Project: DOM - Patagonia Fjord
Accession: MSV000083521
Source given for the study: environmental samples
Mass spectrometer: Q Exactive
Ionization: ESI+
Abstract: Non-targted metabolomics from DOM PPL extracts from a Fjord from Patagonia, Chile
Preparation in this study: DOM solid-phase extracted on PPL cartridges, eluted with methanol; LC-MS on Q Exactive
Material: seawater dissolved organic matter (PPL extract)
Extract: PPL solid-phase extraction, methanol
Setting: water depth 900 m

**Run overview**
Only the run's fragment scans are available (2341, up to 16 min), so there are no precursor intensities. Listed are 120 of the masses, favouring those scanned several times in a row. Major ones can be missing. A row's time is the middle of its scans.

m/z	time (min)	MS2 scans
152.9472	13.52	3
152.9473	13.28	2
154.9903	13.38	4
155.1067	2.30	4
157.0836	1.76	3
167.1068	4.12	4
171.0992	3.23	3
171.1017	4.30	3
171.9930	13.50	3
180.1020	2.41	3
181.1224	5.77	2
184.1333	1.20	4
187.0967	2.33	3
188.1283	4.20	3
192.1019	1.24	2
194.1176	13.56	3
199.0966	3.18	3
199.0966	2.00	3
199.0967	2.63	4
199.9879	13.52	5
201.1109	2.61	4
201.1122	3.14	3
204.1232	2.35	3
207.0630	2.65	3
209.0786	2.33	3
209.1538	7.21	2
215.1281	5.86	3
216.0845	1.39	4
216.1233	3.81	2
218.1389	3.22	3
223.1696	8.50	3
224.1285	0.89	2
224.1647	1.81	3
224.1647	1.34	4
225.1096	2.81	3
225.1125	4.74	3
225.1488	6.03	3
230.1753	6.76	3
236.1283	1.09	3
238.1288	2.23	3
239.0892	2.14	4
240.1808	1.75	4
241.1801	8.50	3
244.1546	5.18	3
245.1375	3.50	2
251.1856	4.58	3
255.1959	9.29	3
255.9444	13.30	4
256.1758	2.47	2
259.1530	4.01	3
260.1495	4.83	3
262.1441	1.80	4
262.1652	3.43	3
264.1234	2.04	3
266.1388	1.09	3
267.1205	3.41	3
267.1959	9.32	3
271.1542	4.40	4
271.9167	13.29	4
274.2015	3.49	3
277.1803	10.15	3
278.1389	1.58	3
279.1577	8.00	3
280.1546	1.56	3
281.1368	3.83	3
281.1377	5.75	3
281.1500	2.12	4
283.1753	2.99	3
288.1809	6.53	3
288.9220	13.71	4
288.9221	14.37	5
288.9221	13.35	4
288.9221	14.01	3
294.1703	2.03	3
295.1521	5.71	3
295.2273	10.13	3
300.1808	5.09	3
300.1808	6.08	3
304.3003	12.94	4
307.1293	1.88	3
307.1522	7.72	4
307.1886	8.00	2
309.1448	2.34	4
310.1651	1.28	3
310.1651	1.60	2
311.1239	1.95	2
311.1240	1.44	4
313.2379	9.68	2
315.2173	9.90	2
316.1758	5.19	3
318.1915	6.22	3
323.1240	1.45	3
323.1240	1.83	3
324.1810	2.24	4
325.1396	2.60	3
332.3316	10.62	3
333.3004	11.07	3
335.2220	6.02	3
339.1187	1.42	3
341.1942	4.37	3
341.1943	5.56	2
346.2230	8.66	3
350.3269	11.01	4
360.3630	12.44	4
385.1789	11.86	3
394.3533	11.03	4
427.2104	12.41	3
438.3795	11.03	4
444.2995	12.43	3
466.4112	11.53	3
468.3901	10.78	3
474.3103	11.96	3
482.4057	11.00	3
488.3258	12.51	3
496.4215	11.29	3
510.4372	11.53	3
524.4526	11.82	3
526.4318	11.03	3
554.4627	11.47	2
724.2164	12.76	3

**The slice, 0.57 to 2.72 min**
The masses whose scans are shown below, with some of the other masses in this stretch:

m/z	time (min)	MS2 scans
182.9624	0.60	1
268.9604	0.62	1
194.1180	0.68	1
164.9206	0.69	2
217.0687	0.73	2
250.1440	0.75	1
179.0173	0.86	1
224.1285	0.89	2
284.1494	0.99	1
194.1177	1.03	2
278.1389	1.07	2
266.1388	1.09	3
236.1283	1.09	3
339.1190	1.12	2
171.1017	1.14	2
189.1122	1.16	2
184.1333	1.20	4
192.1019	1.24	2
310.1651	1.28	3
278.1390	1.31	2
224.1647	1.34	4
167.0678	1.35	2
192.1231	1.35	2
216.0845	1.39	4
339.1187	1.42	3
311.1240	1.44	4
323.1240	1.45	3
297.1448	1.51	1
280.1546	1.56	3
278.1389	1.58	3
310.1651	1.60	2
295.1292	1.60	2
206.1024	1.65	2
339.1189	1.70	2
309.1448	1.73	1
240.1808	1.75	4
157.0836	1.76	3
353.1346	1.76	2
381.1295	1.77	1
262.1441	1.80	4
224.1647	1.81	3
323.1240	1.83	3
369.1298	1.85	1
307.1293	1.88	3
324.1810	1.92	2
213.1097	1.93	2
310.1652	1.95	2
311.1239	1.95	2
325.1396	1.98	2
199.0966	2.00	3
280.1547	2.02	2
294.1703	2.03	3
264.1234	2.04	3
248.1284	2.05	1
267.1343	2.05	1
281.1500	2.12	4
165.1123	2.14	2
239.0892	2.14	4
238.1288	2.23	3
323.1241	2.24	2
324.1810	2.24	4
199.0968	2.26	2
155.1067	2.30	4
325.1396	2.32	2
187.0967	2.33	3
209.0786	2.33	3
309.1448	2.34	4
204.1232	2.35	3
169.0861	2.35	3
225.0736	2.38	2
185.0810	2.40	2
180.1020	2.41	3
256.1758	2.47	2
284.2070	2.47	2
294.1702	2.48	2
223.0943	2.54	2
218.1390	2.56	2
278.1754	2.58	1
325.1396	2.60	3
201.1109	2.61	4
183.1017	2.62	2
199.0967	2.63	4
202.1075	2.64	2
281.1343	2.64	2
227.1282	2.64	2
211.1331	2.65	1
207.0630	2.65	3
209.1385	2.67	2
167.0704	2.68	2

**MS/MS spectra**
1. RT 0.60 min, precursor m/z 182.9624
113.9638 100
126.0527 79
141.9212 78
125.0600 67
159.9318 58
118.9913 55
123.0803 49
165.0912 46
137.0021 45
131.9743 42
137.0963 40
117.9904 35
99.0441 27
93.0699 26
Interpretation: Formula: undetermined. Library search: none.

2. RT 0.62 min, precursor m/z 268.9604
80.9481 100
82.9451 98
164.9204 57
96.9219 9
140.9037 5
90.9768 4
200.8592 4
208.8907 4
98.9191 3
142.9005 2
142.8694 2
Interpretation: Reads as inorganic or metal-containing ion.

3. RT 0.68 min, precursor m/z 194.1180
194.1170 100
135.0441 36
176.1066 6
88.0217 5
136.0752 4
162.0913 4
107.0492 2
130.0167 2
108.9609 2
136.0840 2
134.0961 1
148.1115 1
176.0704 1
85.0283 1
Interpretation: Ion C11H16NO2+, likely [M+H]+ of C11H15NO2; structure open.
Candidates for C11H15NO2 [M+H]+, with the chance of each:
- 2-phenyl-2-(propylamino)acetic acid, CCCNC(C(=O)O)c1ccccc1: 0.14
- other: 0.86
Peak assignments:
- 194.1170 C11H16NO2+ precursor
- 176.1066 C11H14NO+ loss of H2O
- 162.0913 C10H12NO+ loss of CH4O
- 136.0752 C8H10NO+ loss of C3H6O
- 135.0441 C8H7O2+ loss of C3H9N
- 107.0492 C7H7O+ loss of C4H9NO

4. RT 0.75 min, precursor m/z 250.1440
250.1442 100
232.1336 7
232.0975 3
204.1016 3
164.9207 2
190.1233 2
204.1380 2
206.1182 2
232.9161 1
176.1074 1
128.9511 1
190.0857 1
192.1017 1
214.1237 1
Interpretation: Composition C14H20NO3+; not identified further.
Peak assignments:
- 250.1442 C14H20NO3+ precursor
- 232.1336 C14H18NO2+ loss of H2O
- 214.1237 C14H16NO+ loss of 2 H2O
- 206.1182 C12H16NO2+ loss of C2H4O
- 204.1380 C13H18NO+ loss of CH2O2
- 204.1016 C12H14NO2+ loss of C2H6O
- 192.1017 C11H14NO2+ loss of C3H6O
- 190.1233 C12H16NO+ loss of C2H4O2
- 190.0857 C11H12NO2+ loss of C3H8O
- 176.1074 C11H14NO+ loss of C3H6O2

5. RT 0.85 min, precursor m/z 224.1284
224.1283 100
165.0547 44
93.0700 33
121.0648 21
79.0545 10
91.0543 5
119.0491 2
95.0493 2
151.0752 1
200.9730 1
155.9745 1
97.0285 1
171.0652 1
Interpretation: Composition C12H18NO3+; not identified further.
Candidates for C12H18NO3 [M]+, with the chance of each:
- tyrosine betaine, C[N+](C)(C)C(Cc1ccc(O)cc1)C(=O)O: 0.10
- C[N+](C)(C)CC(OC(=O)O)c1ccccc1 (in silico): 0.05
- other: 0.85
Peak assignments:
- 224.1283 C12H18NO3+ precursor
- 165.0547 C9H9O3+ loss of C3H9N
- 121.0648 C8H9O+ loss of C4H9NO2
- 119.0491 C8H7O+ loss of C4H11NO2
- 93.0700 C7H9+ loss of C5H9NO3
- 91.0543 C7H7+ loss of C5H11NO3
- 79.0545 C6H7+ loss of C6H11NO3

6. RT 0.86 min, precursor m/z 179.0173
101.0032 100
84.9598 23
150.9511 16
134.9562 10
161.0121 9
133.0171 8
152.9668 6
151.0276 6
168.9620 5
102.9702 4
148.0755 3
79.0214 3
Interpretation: Tentative composition C4H12NaO2S2+.
Peak assignments:
- 101.0032 C2H6NaOS+ loss of C2H6OS

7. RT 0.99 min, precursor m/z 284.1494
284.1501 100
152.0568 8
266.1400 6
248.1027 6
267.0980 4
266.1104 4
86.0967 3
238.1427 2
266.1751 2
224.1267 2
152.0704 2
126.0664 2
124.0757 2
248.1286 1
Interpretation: Composition C14H22NO5+; not identified further. Another ion of the same compound would help confirm this.

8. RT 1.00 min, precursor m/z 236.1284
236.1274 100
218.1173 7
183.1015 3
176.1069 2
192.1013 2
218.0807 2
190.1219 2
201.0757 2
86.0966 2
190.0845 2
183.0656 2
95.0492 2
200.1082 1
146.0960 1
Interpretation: Composition C13H18NO3+; not identified further.
Peak assignments:
- 236.1274 C13H18NO3+ precursor
- 218.1173 C13H16NO2+ loss of H2O
- 192.1013 C11H14NO2+ loss of C2H4O
- 190.1219 C12H16NO+ loss of CH2O2
- 183.1015 C10H15O3+ loss of C3H3N
- 176.1069 C11H14NO+ loss of C2H4O2
- 146.0960 C10H12N+ loss of C3H6O3
- 95.0492 C6H7O+ loss of C7H11NO2
- 86.0966 C5H12N+ loss of C8H6O3

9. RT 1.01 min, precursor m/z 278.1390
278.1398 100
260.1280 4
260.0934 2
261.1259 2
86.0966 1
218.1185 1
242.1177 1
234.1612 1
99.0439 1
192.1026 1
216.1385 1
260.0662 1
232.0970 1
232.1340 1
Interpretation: Composition C15H20NO4+; not identified further.
Peak assignments:
- 278.1398 C15H20NO4+ precursor
- 260.1280 C15H18NO3+ loss of H2O
- 242.1177 C15H16NO2+ loss of 2 H2O
- 232.1340 C14H18NO2+ loss of CH2O2
- 232.0970 C13H14NO3+ loss of C2H6O
- 218.1185 C13H16NO2+ loss of C2H4O2
- 216.1385 C14H18NO+ loss of CH2O3
- 192.1026 C11H14NO2+ loss of C4H6O2
- 99.0439 C5H7O2+ loss of C10H13NO2
- 86.0966 C5H12N+ loss of C10H8O4

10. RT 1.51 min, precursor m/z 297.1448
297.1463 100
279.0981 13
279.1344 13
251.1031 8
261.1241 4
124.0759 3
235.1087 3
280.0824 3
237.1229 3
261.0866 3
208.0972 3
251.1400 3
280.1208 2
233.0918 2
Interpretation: Neutral losses: H2O to 279.1344, 2 H2O to 261.1241, C2H6O to 251.1031, C2H4O2 to 237.1229. By mass alone: 124.0759 C7H10NO+. Formula: undetermined. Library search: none.

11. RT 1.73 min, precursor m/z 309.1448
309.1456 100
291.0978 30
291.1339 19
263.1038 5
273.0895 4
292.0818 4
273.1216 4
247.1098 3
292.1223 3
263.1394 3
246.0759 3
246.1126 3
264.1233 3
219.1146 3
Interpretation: Composition C15H21N2O5+; not identified further.

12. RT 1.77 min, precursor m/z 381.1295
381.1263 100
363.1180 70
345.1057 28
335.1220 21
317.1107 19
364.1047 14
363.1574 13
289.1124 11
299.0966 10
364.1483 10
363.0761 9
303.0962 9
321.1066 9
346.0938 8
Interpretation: Neutral losses: H2O to 363.1180. Formula: undetermined. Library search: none.

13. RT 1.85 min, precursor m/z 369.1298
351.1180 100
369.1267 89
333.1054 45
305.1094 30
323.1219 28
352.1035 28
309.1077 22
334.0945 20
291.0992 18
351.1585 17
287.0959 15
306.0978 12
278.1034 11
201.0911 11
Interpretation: Neutral losses: NH3 to 352.1035, H2O to 351.1180, C2H4O2 to 309.1077. Formula: undetermined. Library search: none.

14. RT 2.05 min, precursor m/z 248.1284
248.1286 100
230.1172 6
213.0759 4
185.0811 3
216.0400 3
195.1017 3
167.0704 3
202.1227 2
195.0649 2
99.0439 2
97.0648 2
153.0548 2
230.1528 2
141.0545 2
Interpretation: Ion C14H18NO3+, likely [M+H]+ of C14H17NO3; structure open.
Peak assignments:
- 248.1286 C14H18NO3+ precursor
- 230.1172 C14H16NO2+ loss of H2O
- 202.1227 C13H16NO+ loss of CH2O2
- 195.1017 C11H15O3+ loss of C3H3N
- 167.0704 C9H11O3+ loss of C5H7N
- 153.0548 C8H9O3+ loss of C6H9N
- 141.0545 C7H9O3+ loss of C7H9N
- 99.0439 C5H7O2+ loss of C9H11NO
- 97.0648 C6H9O+ loss of C8H9NO2

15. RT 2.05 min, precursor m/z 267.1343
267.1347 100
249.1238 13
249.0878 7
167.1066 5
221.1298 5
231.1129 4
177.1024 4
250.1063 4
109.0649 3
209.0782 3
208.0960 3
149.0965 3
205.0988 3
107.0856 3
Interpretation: Tentative composition C13H19N2O4+.
Candidates for C13H18N2O4 [M+H]+, with the chance of each:
- H-Thr-Phe-OH, CC(O)C(N)C(=O)NC(Cc1ccccc1)C(=O)O: 0.05
- 2-(4-aminobutanoylamino)-3-(4-hydroxyphenyl)propanoic acid, NCCCC(=O)NC(Cc1ccc(O)cc1)C(=O)O: 0.04
- 2-[2-(4-aminophenyl)ethylamino]pentanedioic acid, Nc1ccc(CCNC(CCC(=O)O)C(=O)O)cc1: 0.04
- other: 0.87
Peak assignments:
- 267.1347 C13H19N2O4+ precursor
- 249.1238 C13H17N2O3+ loss of H2O
- 231.1129 C13H15N2O2+ loss of 2 H2O
- 208.0960 C11H14NO3+ loss of C2H5NO
- 177.1024 C10H13N2O+ loss of C3H6O3
- 167.1066 C10H15O2+ loss of C3H4N2O2
- 149.0965 C10H13O+ loss of C3H6N2O3
- 109.0649 C7H9O+ loss of C6H10N2O3
- 107.0856 C8H11+ loss of C5H8N2O4

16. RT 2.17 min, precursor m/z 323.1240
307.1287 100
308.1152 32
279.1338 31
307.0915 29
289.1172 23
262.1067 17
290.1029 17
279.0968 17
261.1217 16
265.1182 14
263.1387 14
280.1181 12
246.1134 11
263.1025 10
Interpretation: Composition C15H19N2O6+; not identified further. A better scan would help confirm this.

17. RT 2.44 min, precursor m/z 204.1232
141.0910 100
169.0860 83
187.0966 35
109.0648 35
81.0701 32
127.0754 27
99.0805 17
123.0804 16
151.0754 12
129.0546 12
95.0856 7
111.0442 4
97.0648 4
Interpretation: Ion C9H18NO4+, likely [M+NH4]+ of C9H14O4; structure open.
Peak assignments:
- 187.0966 C9H15O4+ loss of NH3
- 169.0860 C9H13O3+ loss of H2O + NH3
- 151.0754 C9H11O2+ loss of 2 H2O + NH3
- 141.0910 C8H13O2+ loss of CH5NO2
- 129.0546 C6H9O3+ loss of C3H9NO
- 127.0754 C7H11O2+ loss of C2H7NO2
- 109.0648 C7H9O+
- 99.0805 C6H11O+ loss of C3H7NO3
- 95.0856 C7H11+ loss of C2H7NO4
- 81.0701 C6H9+ loss of C3H9NO4

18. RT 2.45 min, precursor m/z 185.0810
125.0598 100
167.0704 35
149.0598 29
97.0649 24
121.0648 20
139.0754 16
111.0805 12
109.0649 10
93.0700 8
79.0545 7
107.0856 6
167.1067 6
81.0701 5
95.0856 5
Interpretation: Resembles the [M+H]+ spectrum of Hydroxyphenyllactic acid (O=C(O)C(O)Cc1ccc(O)cc1, m/z 183.0652); the precursor differs by +H2. So [M+H]+ of C9H12O4. Treat the relationship as a lead only.
Peak assignments:
- 167.0704 C9H11O3+ loss of H2O
- 149.0598 C9H9O2+ loss of 2 H2O
- 139.0754 C8H11O2+ loss of CH2O2
- 125.0598 C7H9O2+ loss of C2H4O2
- 121.0648 C8H9O+ loss of CH2O2 + H2O
- 111.0805 C7H11O+ loss of C2H2O3
- 109.0649 C7H9O+ loss of C2H4O3
- 97.0649 C6H9O+ loss of C3H4O3
- 95.0856 C7H11+ loss of C2H2O4
- 93.0700 C7H9+ loss of C2H4O4
- 81.0701 C6H9+ loss of C3H4O4
- 79.0545 C6H7+ loss of C3H6O4

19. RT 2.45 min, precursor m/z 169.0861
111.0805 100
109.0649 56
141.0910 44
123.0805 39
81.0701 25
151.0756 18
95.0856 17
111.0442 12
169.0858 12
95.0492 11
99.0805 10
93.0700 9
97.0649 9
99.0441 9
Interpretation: Composition C9H13O3+; not identified further.
Peak assignments:
- 169.0858 C9H13O3+ precursor
- 151.0756 C9H11O2+ loss of H2O
- 141.0910 C8H13O2+ loss of CO
- 111.0805 C7H11O+ loss of C2H2O2
- 111.0442 C6H7O2+ loss of C3H6O
- 109.0649 C7H9O+ loss of C2H4O2
- 99.0805 C6H11O+ loss of C3H2O2
- 99.0441 C5H7O2+ loss of C4H6O
- 97.0649 C6H9O+ loss of C3H4O2
- 95.0856 C7H11+ loss of C2H2O3
- 95.0492 C6H7O+ loss of C3H6O2
- 93.0700 C7H9+ loss of C2H4O3
- 81.0701 C6H9+ loss of C3H4O3

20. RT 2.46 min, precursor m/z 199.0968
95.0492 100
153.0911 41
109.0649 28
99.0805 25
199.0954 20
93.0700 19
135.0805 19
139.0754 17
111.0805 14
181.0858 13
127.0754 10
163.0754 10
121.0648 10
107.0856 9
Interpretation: Ion C10H15O4+, likely [M+H]+ of C10H14O4; structure open.
Peak assignments:
- 199.0954 C10H15O4+ precursor
- 181.0858 C10H13O3+ loss of H2O
- 163.0754 C10H11O2+ loss of 2 H2O
- 153.0911 C9H13O2+ loss of CH2O2
- 139.0754 C8H11O2+ loss of C2H4O2
- 127.0754 C7H11O2+ loss of C3H4O2
- 121.0648 C8H9O+ loss of C2H6O3
- 111.0805 C7H11O+ loss of C3H4O3
- 109.0649 C7H9O+ loss of C3H6O3
- 107.0856 C8H11+ loss of C2H4O4
- 99.0805 C6H11O+ loss of C4H4O3
- 95.0492 C6H7O+ loss of C4H8O3
- 93.0700 C7H9+ loss of C3H6O4

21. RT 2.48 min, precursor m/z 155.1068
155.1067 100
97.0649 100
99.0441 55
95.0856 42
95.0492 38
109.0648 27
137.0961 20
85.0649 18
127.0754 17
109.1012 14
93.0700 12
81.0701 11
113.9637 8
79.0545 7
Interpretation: Ion C9H15O2+, likely [M+H]+ of C9H14O2; structure open.
Candidates for C9H14O2 [M+H]+, with the chance of each:
- 4-Oxo-2-nonenal, CCCCCC(=O)C=CC=O: 0.09
- 3Z-Nonen-2,5-dione, CCCCC(=O)C=CC(C)=O: 0.06
- 5-pentyl-3H-furan-2-one, CCCCCC1=CCC(=O)O1: 0.05
- (5-butylfuran-2-yl)methanol, CCCCc1ccc(CO)o1: 0.03
- other: 0.77
Peak assignments:
- 155.1067 C9H15O2+ precursor
- 137.0961 C9H13O+ loss of H2O
- 127.0754 C7H11O2+ loss of C2H4
- 109.1012 C8H13+ loss of CH2O2
- 109.0648 C7H9O+ loss of C2H6O
- 99.0441 C5H7O2+ loss of C4H8
- 97.0649 C6H9O+ loss of C3H6O
- 95.0856 C7H11+ loss of C2H4O2
- 95.0492 C6H7O+ loss of C3H8O
- 93.0700 C7H9+ loss of C2H6O2
- 85.0649 C5H9O+ loss of C4H6O
- 81.0701 C6H9+ loss of C3H6O2
- 79.0545 C6H7+ loss of C3H8O2

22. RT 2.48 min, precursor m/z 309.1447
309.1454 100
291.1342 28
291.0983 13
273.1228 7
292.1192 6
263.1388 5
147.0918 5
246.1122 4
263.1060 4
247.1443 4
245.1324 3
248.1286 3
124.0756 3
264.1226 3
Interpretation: Composition C15H21N2O5+; not identified further.
Peak assignments:
- 309.1454 C15H21N2O5+ precursor
- 291.1342 C15H19N2O4+ loss of H2O
- 273.1228 C15H17N2O3+ loss of 2 H2O
- 264.1226 C14H18NO4+ loss of CH3NO
- 263.1388 C14H19N2O3+ loss of CH2O2
- 248.1286 C14H18NO3+ loss of CH3NO2
- 247.1443 C14H19N2O2+ loss of CH2O3
- 246.1122 C14H16NO3+ loss of CH5NO2
- 147.0918 C9H11N2+ loss of C6H10O5
- 124.0756 C7H10NO+ loss of C8H11NO4

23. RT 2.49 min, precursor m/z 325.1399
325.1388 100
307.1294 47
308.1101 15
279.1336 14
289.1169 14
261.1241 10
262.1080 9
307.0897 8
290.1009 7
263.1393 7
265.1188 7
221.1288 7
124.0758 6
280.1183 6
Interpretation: Composition C15H21N2O6+; not identified further.
Peak assignments:
- 325.1388 C15H21N2O6+ precursor
- 307.1294 C15H19N2O5+ loss of H2O
- 280.1183 C14H18NO5+ loss of CH3NO
- 279.1336 C14H19N2O4+ loss of CH2O2
- 265.1188 C13H17N2O4+ loss of C2H4O2
- 263.1393 C14H19N2O3+ loss of CH2O3
- 262.1080 C14H16NO4+ loss of CH5NO2
- 261.1241 C14H17N2O3+ loss of CH2O2 + H2O
- 221.1288 C12H17N2O2+ loss of C3H4O4
- 124.0758 C7H10NO+

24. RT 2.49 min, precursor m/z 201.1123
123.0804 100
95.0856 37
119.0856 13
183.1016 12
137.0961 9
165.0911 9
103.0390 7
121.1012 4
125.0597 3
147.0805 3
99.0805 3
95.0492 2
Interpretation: Composition C10H17O4+; not identified further.
Peak assignments:
- 183.1016 C10H15O3+ loss of H2O
- 165.0911 C10H13O2+ loss of 2 H2O
- 137.0961 C9H13O+ loss of CH2O2 + H2O
- 119.0856 C9H11+
- 103.0390 C4H7O3+ loss of C6H10O
- 95.0856 C7H11+ loss of C3H6O4

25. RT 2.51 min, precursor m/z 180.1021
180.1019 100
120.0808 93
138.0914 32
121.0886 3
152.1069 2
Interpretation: Composition C10H14NO2+; not identified further.
Peak assignments:
- 180.1019 C10H14NO2+ precursor
- 138.0914 C8H12NO+ loss of C2H2O
- 120.0808 C8H10N+ loss of C2H4O2

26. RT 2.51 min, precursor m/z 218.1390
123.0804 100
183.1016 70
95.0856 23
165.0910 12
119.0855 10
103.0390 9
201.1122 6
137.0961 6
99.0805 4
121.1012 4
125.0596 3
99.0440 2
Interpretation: Composition C10H20NO4+; not identified further.
Peak assignments:
- 201.1122 C10H17O4+ loss of NH3
- 183.1016 C10H15O3+ loss of H2O + NH3
- 165.0910 C10H13O2+ loss of 2 H2O + NH3
- 137.0961 C9H13O+
- 119.0855 C9H11+
- 103.0390 C4H7O3+ loss of C6H13NO
- 99.0805 C6H11O+ loss of C4H9NO3
- 95.0856 C7H11+ loss of C3H9NO4

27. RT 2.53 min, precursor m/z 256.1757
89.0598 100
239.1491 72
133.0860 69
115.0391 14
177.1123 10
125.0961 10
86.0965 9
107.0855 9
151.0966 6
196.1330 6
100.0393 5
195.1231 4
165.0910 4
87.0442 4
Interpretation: Likely pentaethylene glycol, OCCOCCOCCOCCOCCO (C10H22O6, [M+NH4]+). Class: Organooxygen compounds.
Candidates for C10H22O6 [M+NH4]+, with the chance of each:
- pentaethylene glycol, OCCOCCOCCOCCOCCO: 0.89
- other: 0.11
Peak assignments:
- 239.1491 C10H23O6+ loss of NH3
- 195.1231 C8H19O5+ loss of C2H7NO
- 177.1123 C8H17O4+
- 151.0966 C6H15O4+ loss of C4H11NO2
- 125.0961 C8H13O+
- 115.0391 C5H7O3+
- 107.0855 C8H11+
- 89.0598 C4H9O2+

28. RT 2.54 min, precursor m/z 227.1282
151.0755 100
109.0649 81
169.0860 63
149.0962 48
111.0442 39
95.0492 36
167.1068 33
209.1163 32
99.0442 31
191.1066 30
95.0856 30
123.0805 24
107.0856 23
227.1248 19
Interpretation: Composition C12H19O4+; not identified further.
Peak assignments:
- 191.1066 C12H15O2+ loss of 2 H2O
- 169.0860 C9H13O3+ loss of C3H6O
- 167.1068 C10H15O2+ loss of C2H4O2
- 151.0755 C9H11O2+ loss of C3H8O2
- 149.0962 C10H13O+ loss of C2H6O3
- 111.0442 C6H7O2+ loss of C6H12O2
- 109.0649 C7H9O+ loss of C5H10O3
- 107.0856 C8H11+ loss of C4H8O4
- 99.0442 C5H7O2+ loss of C7H12O2
- 95.0856 C7H11+ loss of C5H8O4
- 95.0492 C6H7O+ loss of C6H12O3

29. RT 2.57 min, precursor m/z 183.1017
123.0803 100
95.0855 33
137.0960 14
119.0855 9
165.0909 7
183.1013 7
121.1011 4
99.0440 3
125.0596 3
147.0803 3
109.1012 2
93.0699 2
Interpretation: Composition C10H15O3+; not identified further.
Peak assignments:
- 183.1013 C10H15O3+ precursor
- 165.0909 C10H13O2+ loss of H2O
- 137.0960 C9H13O+ loss of CH2O2
- 119.0855 C9H11+ loss of CH2O2 + H2O
- 95.0855 C7H11+ loss of C3H4O3

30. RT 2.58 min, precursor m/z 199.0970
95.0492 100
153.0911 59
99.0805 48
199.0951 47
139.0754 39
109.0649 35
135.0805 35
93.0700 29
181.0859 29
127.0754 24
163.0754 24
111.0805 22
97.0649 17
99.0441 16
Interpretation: Ion C10H15O4+, likely [M+H]+ of C10H14O4; structure open.
Peak assignments:
- 199.0951 C10H15O4+ precursor
- 181.0859 C10H13O3+ loss of H2O
- 163.0754 C10H11O2+ loss of 2 H2O
- 153.0911 C9H13O2+ loss of CH2O2
- 139.0754 C8H11O2+ loss of C2H4O2
- 127.0754 C7H11O2+ loss of C3H4O2
- 111.0805 C7H11O+ loss of C3H4O3
- 109.0649 C7H9O+ loss of C3H6O3
- 99.0805 C6H11O+ loss of C4H4O3
- 99.0441 C5H7O2+ loss of C5H8O2
- 97.0649 C6H9O+ loss of C4H6O3
- 95.0492 C6H7O+ loss of C4H8O3
- 93.0700 C7H9+ loss of C3H6O4

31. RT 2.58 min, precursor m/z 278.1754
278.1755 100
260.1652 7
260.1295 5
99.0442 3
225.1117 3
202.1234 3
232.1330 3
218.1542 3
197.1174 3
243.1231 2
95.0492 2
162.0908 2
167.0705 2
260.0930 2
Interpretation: Ion C16H24NO3+, likely [M+H]+ of C16H23NO3; structure open.
Peak assignments:
- 278.1755 C16H24NO3+ precursor
- 260.1652 C16H22NO2+ loss of H2O
- 232.1330 C14H18NO2+ loss of C2H6O
- 218.1542 C14H20NO+ loss of C2H4O2
- 202.1234 C13H16NO+ loss of C3H8O2
- 197.1174 C11H17O3+ loss of C5H7N
- 167.0705 C9H11O3+ loss of C7H13N
- 162.0908 C10H12NO+ loss of C6H12O2
- 99.0442 C5H7O2+ loss of C11H17NO
- 95.0492 C6H7O+ loss of C10H17NO2

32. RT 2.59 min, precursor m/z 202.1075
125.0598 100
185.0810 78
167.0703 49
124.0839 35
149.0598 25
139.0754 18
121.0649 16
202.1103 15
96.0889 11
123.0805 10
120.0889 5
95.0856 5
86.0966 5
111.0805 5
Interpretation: Composition C9H16NO4+; not identified further.
Peak assignments:
- 185.0810 C9H13O4+ loss of NH3
- 167.0703 C9H11O3+ loss of H2O + NH3
- 149.0598 C9H9O2+ loss of 2 H2O + NH3
- 139.0754 C8H11O2+ loss of CH5NO2
- 125.0598 C7H9O2+ loss of C2H7NO2
- 121.0649 C8H9O+
- 111.0805 C7H11O+ loss of C2H5NO3
- 95.0856 C7H11+ loss of C2H5NO4

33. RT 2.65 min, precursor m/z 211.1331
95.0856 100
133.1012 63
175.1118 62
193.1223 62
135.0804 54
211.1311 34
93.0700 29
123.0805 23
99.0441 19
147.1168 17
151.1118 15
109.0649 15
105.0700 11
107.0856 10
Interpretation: Ion C12H19O3+, likely [M+H]+ of C12H18O3; structure open.
Peak assignments:
- 211.1311 C12H19O3+ precursor
- 193.1223 C12H17O2+ loss of H2O
- 175.1118 C12H15O+ loss of 2 H2O
- 151.1118 C10H15O+ loss of C2H4O2
- 147.1168 C11H15+ loss of CH2O2 + H2O
- 109.0649 C7H9O+ loss of C5H10O2
- 107.0856 C8H11+ loss of C4H8O3
- 105.0700 C8H9+ loss of C4H10O3
- 99.0441 C5H7O2+ loss of C7H12O
- 95.0856 C7H11+ loss of C5H8O3
- 93.0700 C7H9+ loss of C5H10O3

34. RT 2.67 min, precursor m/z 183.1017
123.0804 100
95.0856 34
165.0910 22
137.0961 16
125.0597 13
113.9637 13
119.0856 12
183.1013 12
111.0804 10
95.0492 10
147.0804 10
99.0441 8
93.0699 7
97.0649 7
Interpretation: Composition C10H15O3+; not identified further.
Peak assignments:
- 183.1013 C10H15O3+ precursor
- 165.0910 C10H13O2+ loss of H2O
- 147.0804 C10H11O+ loss of 2 H2O
- 137.0961 C9H13O+ loss of CH2O2
- 125.0597 C7H9O2+ loss of C3H6O
- 119.0856 C9H11+ loss of CH2O2 + H2O
- 111.0804 C7H11O+ loss of C3H4O2
- 99.0441 C5H7O2+ loss of C5H8O
- 97.0649 C6H9O+ loss of C4H6O2
- 95.0856 C7H11+ loss of C3H4O3
- 95.0492 C6H7O+ loss of C4H8O2
- 93.0699 C7H9+ loss of C3H6O3

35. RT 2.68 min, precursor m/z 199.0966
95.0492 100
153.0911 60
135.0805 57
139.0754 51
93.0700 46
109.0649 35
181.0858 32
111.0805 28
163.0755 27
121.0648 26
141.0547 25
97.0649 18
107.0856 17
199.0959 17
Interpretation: Ion C10H15O4+, likely [M+H]+ of C10H14O4; structure open.
Peak assignments:
- 199.0959 C10H15O4+ precursor
- 181.0858 C10H13O3+ loss of H2O
- 163.0755 C10H11O2+ loss of 2 H2O
- 153.0911 C9H13O2+ loss of CH2O2
- 141.0547 C7H9O3+ loss of C3H6O
- 139.0754 C8H11O2+ loss of C2H4O2
- 121.0648 C8H9O+ loss of C2H6O3
- 111.0805 C7H11O+ loss of C3H4O3
- 109.0649 C7H9O+ loss of C3H6O3
- 107.0856 C8H11+ loss of C2H4O4
- 97.0649 C6H9O+ loss of C4H6O3
- 95.0492 C6H7O+ loss of C4H8O3
- 93.0700 C7H9+ loss of C3H6O4

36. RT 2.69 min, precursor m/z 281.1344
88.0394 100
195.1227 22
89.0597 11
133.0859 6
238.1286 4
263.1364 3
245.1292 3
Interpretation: Ion C10H21N2O7+, likely [M+H]+ of C10H20N2O7; structure open. Class: Carboxylic acids and derivatives.
Candidates for C10H20N2O7 [M+H]+, with the chance of each:
- 2-[2-[2-(2-carbamoyloxyethoxy)ethoxy]ethoxy]ethyl carbamate, NC(=O)OCCOCCOCCOCCOC(N)=O: 0.35
- NC(=O)NC(=O)OCCOCCOCCOCCO (in silico): 0.12
- other: 0.53
Peak assignments:
- 195.1227 C8H19O5+ loss of C2H2N2O2
- 89.0597 C4H9O2+ loss of C6H12N2O5
- 88.0394 C3H6NO2+ loss of C7H15NO5

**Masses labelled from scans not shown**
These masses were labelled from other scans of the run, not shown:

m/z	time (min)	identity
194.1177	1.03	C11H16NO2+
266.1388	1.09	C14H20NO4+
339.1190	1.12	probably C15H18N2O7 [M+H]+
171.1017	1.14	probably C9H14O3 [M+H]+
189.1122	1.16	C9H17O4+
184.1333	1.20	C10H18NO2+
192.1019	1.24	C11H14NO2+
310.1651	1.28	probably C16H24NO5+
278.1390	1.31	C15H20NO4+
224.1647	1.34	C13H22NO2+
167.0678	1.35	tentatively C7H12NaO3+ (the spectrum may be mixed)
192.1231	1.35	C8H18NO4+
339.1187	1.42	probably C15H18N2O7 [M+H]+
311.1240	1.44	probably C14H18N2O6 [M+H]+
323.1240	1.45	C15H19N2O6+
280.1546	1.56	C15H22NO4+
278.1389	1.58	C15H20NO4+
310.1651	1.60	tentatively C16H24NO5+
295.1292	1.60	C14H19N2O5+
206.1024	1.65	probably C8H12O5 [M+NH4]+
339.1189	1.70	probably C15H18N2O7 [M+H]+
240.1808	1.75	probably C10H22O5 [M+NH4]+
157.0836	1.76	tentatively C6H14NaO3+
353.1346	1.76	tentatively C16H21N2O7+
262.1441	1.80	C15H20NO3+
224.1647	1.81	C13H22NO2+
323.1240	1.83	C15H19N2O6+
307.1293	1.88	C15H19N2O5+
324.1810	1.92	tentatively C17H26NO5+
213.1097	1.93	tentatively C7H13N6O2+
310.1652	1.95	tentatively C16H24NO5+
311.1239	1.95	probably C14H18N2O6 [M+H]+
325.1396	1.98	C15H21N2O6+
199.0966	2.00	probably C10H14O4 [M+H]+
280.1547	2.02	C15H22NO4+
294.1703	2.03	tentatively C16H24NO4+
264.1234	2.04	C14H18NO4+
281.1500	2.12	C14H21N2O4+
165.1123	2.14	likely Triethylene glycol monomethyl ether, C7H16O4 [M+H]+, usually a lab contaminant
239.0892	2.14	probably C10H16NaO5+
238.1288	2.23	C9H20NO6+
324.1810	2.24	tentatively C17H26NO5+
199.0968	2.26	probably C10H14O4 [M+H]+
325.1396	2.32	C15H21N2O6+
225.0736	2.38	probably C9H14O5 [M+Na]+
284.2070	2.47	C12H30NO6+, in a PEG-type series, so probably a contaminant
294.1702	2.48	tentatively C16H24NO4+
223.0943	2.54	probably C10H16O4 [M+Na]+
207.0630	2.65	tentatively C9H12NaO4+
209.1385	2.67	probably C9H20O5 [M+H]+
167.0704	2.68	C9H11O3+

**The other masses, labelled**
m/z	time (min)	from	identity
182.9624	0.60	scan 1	not assigned
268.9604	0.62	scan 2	probably an inorganic or metal-containing ion
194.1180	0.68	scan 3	probably C11H15NO2 [M+H]+
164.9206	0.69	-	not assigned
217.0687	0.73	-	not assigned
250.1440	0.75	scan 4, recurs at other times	C14H20NO3+ (perhaps background, or a peak's tail)
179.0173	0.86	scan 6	tentatively C4H12NaO2S2+
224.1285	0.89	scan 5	C12H18NO3+
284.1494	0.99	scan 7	probably C14H22NO5+
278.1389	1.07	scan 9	C15H20NO4+
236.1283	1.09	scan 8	C13H18NO3+
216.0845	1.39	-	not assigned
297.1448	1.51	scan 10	not assigned
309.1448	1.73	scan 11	probably C15H21N2O5+
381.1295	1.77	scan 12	not assigned
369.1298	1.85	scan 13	not assigned
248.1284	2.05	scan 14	probably C14H17NO3 [M+H]+
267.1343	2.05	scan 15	tentatively C13H19N2O4+
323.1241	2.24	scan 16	probably C15H19N2O6+
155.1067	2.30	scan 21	probably C9H14O2 [M+H]+
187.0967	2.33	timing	probably [M+H]+ of the molecule that gives 204.1232 (C9H14O4)
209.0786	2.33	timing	probably [M+Na]+ of the molecule that gives 204.1232 (C9H14O4)
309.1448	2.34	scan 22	C15H21N2O5+
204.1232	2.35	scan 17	probably C9H14O4 [M+NH4]+
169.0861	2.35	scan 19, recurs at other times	C9H13O3+ (perhaps background, or a peak's tail)
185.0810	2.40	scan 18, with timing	probably [M+H-H2O]+ of the molecule that gives 225.0736 (C9H14O5)
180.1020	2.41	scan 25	C10H14NO2+
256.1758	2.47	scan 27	likely pentaethylene glycol, C10H22O6 [M+NH4]+, usually a lab contaminant
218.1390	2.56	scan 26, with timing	probably [M+NH4]+ of the molecule that gives 223.0943 (C10H16O4)
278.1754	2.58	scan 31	probably C16H23NO3 [M+H]+
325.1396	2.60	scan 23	C15H21N2O6+
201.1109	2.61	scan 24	C10H17O4+
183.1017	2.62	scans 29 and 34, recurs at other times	C10H15O3+ (perhaps background, or a peak's tail)
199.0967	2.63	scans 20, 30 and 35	probably C10H14O4 [M+H]+
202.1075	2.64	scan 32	C9H16NO4+
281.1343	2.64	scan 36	probably C10H20N2O7 [M+H]+
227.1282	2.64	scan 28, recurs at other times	C12H19O4+ (perhaps background, or a peak's tail)
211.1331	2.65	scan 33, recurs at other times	probably C12H18O3 [M+H]+ (perhaps background, or a peak's tail)

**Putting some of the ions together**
- At 2.35 min, 3 masses probably come from one molecule, C9H14O4: 204.1232 [M+NH4]+, 187.0967 [M+H]+ and 209.0786 [M+Na]+.
- At 2.38 min, 2 masses probably come from one molecule, C9H14O5: 225.0736 [M+Na]+ and 185.0810 [M+H-H2O]+.
- At 2.54 min, 2 masses probably come from one molecule, C10H16O4: 223.0943 [M+Na]+ and 218.1390 [M+NH4]+.